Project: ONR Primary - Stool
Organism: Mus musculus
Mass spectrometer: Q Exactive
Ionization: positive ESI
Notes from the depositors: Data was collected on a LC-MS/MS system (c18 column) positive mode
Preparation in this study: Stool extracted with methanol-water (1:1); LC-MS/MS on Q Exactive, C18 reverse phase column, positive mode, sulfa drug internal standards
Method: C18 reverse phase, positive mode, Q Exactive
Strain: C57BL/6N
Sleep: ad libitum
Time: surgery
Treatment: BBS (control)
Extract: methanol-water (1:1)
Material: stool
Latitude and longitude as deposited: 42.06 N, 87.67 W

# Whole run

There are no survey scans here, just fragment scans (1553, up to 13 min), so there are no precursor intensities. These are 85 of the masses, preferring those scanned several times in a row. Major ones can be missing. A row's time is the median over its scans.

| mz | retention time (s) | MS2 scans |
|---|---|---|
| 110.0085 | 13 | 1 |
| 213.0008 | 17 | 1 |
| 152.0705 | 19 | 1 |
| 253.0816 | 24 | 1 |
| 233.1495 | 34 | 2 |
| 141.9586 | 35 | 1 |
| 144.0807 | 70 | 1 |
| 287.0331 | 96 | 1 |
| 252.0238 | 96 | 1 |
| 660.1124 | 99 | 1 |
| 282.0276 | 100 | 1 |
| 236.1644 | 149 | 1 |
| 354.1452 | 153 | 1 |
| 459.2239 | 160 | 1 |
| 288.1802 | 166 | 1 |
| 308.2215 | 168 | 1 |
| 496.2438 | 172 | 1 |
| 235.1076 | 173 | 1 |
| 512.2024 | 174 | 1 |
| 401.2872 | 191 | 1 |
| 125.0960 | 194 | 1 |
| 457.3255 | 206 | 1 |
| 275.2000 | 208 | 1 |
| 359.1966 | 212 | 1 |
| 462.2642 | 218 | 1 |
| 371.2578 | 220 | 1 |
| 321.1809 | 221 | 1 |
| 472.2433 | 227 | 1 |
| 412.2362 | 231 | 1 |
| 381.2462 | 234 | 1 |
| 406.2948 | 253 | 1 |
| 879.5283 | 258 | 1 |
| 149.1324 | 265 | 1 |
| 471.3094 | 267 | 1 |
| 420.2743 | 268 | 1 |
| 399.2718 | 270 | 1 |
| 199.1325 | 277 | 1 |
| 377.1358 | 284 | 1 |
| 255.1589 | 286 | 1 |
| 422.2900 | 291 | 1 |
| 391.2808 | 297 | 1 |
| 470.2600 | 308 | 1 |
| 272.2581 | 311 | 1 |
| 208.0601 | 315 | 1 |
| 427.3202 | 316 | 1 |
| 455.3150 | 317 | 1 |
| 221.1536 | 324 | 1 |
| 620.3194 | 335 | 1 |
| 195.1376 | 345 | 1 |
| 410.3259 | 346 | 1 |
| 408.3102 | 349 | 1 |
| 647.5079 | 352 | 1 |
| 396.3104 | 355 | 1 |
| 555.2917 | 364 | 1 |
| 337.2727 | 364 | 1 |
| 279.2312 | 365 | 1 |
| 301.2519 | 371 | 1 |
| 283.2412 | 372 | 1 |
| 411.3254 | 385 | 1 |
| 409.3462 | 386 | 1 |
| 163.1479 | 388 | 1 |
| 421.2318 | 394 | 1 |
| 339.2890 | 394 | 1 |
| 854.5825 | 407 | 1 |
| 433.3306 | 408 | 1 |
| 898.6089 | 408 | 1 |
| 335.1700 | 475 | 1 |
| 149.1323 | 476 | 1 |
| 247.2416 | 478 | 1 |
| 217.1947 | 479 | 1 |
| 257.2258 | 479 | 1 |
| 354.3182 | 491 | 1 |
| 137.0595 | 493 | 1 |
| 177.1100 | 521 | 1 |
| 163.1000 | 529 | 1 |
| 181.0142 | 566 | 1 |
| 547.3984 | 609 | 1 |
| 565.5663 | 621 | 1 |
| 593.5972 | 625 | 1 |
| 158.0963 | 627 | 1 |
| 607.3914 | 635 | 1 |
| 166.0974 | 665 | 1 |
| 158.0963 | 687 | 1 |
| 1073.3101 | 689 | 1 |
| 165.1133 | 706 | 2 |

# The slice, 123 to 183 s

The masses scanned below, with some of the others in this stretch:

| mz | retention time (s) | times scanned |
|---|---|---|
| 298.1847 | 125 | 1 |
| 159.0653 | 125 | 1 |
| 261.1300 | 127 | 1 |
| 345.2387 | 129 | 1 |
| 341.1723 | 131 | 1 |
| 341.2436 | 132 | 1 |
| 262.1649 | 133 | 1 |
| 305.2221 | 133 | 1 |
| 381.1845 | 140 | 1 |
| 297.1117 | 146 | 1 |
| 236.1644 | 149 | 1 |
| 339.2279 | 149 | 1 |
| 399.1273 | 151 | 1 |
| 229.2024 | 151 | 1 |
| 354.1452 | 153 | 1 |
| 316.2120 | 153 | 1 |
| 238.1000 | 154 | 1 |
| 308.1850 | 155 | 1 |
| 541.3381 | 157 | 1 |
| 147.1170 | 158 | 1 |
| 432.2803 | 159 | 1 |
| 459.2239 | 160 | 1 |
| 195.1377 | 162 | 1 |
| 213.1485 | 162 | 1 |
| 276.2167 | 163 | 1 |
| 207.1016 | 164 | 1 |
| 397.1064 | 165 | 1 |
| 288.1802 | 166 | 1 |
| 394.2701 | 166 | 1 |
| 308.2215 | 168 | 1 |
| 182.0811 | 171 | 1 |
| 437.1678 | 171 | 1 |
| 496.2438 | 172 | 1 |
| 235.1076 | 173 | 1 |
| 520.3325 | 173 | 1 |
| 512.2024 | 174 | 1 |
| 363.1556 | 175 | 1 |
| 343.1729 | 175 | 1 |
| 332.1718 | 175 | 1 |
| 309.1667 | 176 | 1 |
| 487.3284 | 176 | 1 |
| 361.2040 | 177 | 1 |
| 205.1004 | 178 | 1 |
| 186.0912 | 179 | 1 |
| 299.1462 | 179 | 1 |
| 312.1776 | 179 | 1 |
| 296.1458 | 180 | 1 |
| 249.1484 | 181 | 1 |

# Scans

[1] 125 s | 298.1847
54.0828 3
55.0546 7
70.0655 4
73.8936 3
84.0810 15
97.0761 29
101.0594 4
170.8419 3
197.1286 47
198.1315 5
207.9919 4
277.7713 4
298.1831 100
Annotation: Small ions: 101.0594 C5H9O2+, 97.0761 C5H9N2+, 84.0810 C5H10N+, 70.0655 C4H8N+, 55.0546 C4H7+. Often a marker: 84.0810 (lysine or pipecolate immonium); isomers are possible.

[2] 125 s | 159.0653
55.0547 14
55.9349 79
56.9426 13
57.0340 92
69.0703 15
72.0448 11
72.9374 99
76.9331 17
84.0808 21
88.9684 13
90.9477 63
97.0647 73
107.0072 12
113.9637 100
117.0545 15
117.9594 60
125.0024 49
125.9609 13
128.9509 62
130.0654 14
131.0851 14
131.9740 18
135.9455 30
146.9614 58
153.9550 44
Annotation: Losses from the precursor: C2H2O to 117.0545. Small ions: 117.0545 C5H9O3+, 97.0647 C6H9O+, 69.0703 C5H9+, 57.0340 C3H5O+, 55.0547 C4H7+.

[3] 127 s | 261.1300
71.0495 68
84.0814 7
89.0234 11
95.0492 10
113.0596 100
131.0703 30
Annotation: Small ions: 95.0492 C6H7O+, 71.0495 C4H7O+.

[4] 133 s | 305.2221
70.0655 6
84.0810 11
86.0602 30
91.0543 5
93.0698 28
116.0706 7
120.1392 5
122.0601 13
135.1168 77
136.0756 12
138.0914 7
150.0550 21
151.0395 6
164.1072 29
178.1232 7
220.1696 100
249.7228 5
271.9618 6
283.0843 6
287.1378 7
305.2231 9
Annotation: Ranked ion formulas (unconfirmed): C18H29N2O2+ 0.57. The first would be C18H28N2O2 as [M+H]+. If C18H29N2O2+: assigned ions: 220.1696 C14H22NO+, 178.1232 C11H16NO+, 164.1072 C10H14NO+, 150.0550 C8H8NO2+, 138.0914 C8H12NO+, 136.0756 C8H10NO+, 135.1168 C10H15+, 122.0601 C7H8NO+, 116.0706 C5H10NO2+, 93.0698 C7H9+, 91.0543 C7H7+, 86.0602 C4H8NO+, 84.0810 C5H10N+, 70.0655 C4H8N+.

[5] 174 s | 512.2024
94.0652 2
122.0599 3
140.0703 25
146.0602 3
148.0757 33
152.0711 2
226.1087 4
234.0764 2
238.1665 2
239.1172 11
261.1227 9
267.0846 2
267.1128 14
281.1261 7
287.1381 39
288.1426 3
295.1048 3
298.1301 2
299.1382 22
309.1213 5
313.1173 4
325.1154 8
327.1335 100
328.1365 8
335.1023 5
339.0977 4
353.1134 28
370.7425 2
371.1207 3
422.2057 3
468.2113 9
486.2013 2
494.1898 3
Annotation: Ion formula probably C26H30N3O8+.
Peak formulas, by exact mass:
- 140.0703 = C7H10NO2+
- 148.0757 = C9H10NO+
- 239.1172 = C15H15N2O+
- 261.1227 = C14H17N2O3+
- 267.1128 = C16H15N2O2+
- 287.1381 = C16H19N2O3+
- 299.1382 = C17H19N2O3+
- 313.1173 = C17H17N2O4+
- 327.1335 = C18H19N2O4+
- 335.1023 = C19H15N2O4+
- 353.1134 = C19H17N2O5+
- 468.2113 = C25H30N3O6+ (CO2 lost)

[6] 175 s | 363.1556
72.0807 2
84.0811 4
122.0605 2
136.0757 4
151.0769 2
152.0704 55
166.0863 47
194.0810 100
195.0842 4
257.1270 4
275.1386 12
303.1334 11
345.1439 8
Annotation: Ion formula probably C18H23N2O6+.
Peak formulas, by exact mass:
- 84.0811 = C5H10N+
- 152.0704 = C8H10NO2+
- 166.0863 = C9H12NO2+
- 194.0810 = C10H12NO3+
- 275.1386 = C15H19N2O3+ (C3H4O3 lost)
- 303.1334 = C16H19N2O4+ (C2H4O2 lost)
- 345.1439 = C18H21N2O5+ (H2O lost)

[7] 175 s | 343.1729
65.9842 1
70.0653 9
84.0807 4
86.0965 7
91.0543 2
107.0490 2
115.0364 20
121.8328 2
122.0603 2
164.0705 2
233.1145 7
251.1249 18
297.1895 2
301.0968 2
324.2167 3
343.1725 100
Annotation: Small ions: 122.0603 C7H8NO+, 107.0490 C7H7O+, 91.0543 C7H7+, 86.0965 C5H12N+, 84.0807 C5H10N+, 70.0653 C4H8N+. Often a marker: 86.0965 (leucine or isoleucine immonium), 84.0807 (lysine or pipecolate immonium), 70.0653 (proline immonium); isomers are possible.

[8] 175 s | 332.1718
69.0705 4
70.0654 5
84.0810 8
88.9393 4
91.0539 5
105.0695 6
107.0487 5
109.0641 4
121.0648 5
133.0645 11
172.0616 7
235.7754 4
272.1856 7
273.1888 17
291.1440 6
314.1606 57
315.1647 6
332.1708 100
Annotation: Losses from the precursor: H2O to 314.1606. Small ions: 172.0616 C8H6N5+, 121.0648 C8H9O+, 105.0695 C8H9+, 91.0539 C7H7+, 84.0810 C5H10N+, 70.0654 C4H8N+, 69.0705 C5H9+.

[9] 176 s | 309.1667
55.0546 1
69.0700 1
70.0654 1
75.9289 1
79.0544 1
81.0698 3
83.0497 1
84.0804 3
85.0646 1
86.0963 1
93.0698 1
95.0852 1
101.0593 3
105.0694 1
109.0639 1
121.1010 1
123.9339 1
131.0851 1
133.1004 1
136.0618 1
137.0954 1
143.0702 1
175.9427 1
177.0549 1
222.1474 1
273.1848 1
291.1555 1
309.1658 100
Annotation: Ranked ion formulas (unconfirmed): C13H21N6O3+ 0.81. If C13H21N6O3+: assigned product ions: 291.1555 C13H19N6O2+, 143.0702 C7H11O3+, 137.0954 C9H13O+, 136.0618 C5H6N5+, 121.1010 C9H13+, 109.0639 C7H9O+, 105.0694 C8H9+, 101.0593 C5H9O2+, 95.0852 C7H11+, 93.0698 C7H9+, 86.0963 C5H12N+, 85.0646 C5H9O+, 84.0804 C5H10N+, 83.0497 C5H7O+, 81.0698 C6H9+, 79.0544 C6H7+, 70.0654 C4H8N+, 69.0700 C5H9+, 55.0546 C4H7+. Losses from the precursor: H2O to 291.1555.

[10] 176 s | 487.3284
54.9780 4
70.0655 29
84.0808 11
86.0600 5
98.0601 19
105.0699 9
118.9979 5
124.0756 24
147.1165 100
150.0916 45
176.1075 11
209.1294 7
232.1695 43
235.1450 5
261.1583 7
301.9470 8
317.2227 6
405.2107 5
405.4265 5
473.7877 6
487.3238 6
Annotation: Ion formula probably C27H43N4O4+.
Peak formulas, by exact mass:
- 70.0655 = C4H8N+
- 84.0808 = C5H10N+
- 86.0600 = C4H8NO+
- 98.0601 = C5H8NO+
- 105.0699 = C8H9+
- 124.0756 = C7H10NO+
- 147.1165 = C11H15+
- 150.0916 = C9H12NO+
- 176.1075 = C11H14NO+
- 232.1695 = C15H22NO+
- 235.1450 = C13H19N2O2+
- 317.2227 = C19H29N2O2+
- 487.3238 = precursor

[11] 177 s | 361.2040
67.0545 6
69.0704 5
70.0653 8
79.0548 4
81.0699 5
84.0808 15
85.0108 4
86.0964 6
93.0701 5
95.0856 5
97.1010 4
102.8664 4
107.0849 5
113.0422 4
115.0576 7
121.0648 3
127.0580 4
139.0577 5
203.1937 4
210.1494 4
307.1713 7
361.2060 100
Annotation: Small ions: 121.0648 C8H9O+, 107.0849 C8H11+, 97.1010 C7H13+, 95.0856 C7H11+, 93.0701 C7H9+, 86.0964 C5H12N+, 84.0808 C5H10N+, 81.0699 C6H9+, 79.0548 C6H7+, 70.0653 C4H8N+, 69.0704 C5H9+, 67.0545 C5H7+. Often a marker: 86.0964 (leucine or isoleucine immonium), 84.0808 (lysine or pipecolate immonium), 70.0653 (proline immonium); isomers are possible.

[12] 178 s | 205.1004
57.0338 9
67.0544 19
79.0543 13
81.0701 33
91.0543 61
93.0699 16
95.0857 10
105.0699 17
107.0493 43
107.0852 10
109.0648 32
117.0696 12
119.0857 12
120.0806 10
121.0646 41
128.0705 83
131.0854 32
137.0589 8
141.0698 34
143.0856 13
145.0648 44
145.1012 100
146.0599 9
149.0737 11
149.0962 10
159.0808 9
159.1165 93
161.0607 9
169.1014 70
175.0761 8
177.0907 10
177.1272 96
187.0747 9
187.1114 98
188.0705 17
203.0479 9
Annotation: Ion formula probably C8H17N2O2S+. This scan alone may not settle the call.

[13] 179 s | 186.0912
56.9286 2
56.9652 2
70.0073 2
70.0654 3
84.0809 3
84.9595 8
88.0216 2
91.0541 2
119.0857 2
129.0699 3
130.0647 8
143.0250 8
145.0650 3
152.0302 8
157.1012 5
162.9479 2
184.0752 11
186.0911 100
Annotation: Small ions: 130.0647 C9H8N+, 129.0699 C10H9+, 119.0857 C9H11+, 91.0541 C7H7+. Often a marker: 130.0647 (indole methylene), 91.0541 (benzyl or tropylium); isomers are possible.

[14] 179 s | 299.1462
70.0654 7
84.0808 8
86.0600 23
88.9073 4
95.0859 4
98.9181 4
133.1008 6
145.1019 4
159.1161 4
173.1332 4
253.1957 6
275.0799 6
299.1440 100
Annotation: Small ions: 159.1161 C12H15+, 133.1008 C10H13+, 95.0859 C7H11+, 86.0600 C4H8NO+, 84.0808 C5H10N+, 70.0654 C4H8N+. Often a marker: 84.0808 (lysine or pipecolate immonium), 70.0654 (proline immonium); isomers are possible.

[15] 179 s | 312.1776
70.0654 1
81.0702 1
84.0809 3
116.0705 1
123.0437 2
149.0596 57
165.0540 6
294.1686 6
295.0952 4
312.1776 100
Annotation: Ion formula probably C14H27NNaO5+. Another ion of the same compound would help confirm this.
Peak formulas, by exact mass:
- 84.0809 = C5H10N+
- 149.0596 = C9H9O2+
- 165.0540 = C9H9O3+
- 294.1686 = C14H25NNaO4+ (H2O lost)
- 312.1776 = precursor

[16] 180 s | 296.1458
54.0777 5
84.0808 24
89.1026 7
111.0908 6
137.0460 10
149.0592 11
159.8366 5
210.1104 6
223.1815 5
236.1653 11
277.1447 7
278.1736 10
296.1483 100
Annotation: Ion formula probably C19H22NS+. This scan alone may not settle the call.

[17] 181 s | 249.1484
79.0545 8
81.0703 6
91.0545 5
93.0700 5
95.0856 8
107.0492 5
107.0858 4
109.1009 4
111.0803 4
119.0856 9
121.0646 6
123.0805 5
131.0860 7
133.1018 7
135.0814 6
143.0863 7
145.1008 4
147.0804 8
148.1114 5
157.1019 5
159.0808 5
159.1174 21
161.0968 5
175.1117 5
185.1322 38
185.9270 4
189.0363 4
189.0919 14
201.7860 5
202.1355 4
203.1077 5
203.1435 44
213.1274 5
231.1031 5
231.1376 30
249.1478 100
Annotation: C15H21O3+; most likely C15H20O3 as [M+H]+. No structure assigned. This scan alone may not settle the call.
Peak formulas, by exact mass:
- 79.0545 = C6H7+
- 81.0703 = C6H9+
- 91.0545 = C7H7+
- 93.0700 = C7H9+
- 95.0856 = C7H11+
- 107.0492 = C7H7O+
- 107.0858 = C8H11+
- 109.1009 = C8H13+
- 111.0803 = C7H11O+
- 119.0856 = C9H11+
- 121.0646 = C8H9O+
- 123.0805 = C8H11O+
- 131.0860 = C10H11+
- 133.1018 = C10H13+
- 135.0814 = C9H11O+
- 143.0863 = C11H11+
- 145.1008 = C11H13+
- 147.0804 = C10H11O+
- 157.1019 = C12H13+ (C3H8O3 lost)
- 159.0808 = C11H11O+ (C4H10O2 lost)
- 159.1174 = C12H15+ (C3H6O3 lost)
- 161.0968 = C11H13O+ (C4H8O2 lost)
- 175.1117 = C12H15O+ (C3H6O2 lost)
- 185.1322 = C14H17+ (CH2O2 + H2O lost)
- 189.0919 = C12H13O2+ (C3H8O lost)
- 203.1435 = C14H19O+ (CH2O2 lost)
- 213.1274 = C15H17O+ (2 H2O lost)
- 231.1376 = C15H19O2+ (H2O lost)
- 249.1478 = precursor

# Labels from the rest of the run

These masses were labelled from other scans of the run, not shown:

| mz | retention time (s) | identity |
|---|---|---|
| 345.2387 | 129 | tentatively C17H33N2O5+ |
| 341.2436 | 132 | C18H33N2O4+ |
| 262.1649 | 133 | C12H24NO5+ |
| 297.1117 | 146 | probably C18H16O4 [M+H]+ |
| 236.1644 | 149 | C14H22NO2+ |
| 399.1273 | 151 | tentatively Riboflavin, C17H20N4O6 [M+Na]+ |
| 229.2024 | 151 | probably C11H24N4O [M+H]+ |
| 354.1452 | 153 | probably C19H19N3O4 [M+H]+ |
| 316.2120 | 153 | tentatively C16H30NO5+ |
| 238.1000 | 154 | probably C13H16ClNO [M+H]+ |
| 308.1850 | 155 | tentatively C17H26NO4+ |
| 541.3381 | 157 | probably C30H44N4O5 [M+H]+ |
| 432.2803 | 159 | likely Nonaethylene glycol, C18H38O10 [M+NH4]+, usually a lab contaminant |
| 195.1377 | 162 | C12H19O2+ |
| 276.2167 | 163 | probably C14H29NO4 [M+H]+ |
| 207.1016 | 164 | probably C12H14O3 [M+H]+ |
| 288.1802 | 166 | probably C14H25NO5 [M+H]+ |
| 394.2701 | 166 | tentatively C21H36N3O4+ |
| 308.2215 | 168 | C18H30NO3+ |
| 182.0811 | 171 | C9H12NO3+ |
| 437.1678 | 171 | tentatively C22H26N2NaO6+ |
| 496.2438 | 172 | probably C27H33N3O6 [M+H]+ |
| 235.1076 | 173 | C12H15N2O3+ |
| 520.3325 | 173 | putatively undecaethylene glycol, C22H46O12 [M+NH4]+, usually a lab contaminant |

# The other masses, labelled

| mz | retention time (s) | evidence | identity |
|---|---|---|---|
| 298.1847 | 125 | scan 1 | unassigned |
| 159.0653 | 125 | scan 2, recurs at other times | unassigned (perhaps background, or a peak's tail) |
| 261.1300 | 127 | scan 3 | unassigned |
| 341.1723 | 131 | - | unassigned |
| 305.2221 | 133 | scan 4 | unassigned |
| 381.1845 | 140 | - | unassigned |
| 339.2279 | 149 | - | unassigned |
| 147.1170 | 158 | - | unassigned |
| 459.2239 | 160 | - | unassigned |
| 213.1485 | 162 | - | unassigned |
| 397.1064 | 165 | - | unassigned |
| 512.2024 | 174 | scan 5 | tentatively C26H30N3O8+ |
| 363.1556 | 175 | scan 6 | tentatively C18H23N2O6+ |
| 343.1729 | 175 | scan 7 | unassigned |
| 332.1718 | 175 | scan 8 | unassigned |
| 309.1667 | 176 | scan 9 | unassigned |
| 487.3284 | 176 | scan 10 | tentatively C27H43N4O4+ |
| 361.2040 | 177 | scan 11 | unassigned |
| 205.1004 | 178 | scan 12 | tentatively C8H17N2O2S+ |
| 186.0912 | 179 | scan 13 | unassigned |
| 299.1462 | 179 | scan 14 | unassigned |
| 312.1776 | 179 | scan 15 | tentatively C14H27NNaO5+ |
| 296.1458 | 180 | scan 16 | tentatively C19H22NS+ |
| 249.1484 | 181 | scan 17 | probably C15H20O3 [M+H]+ |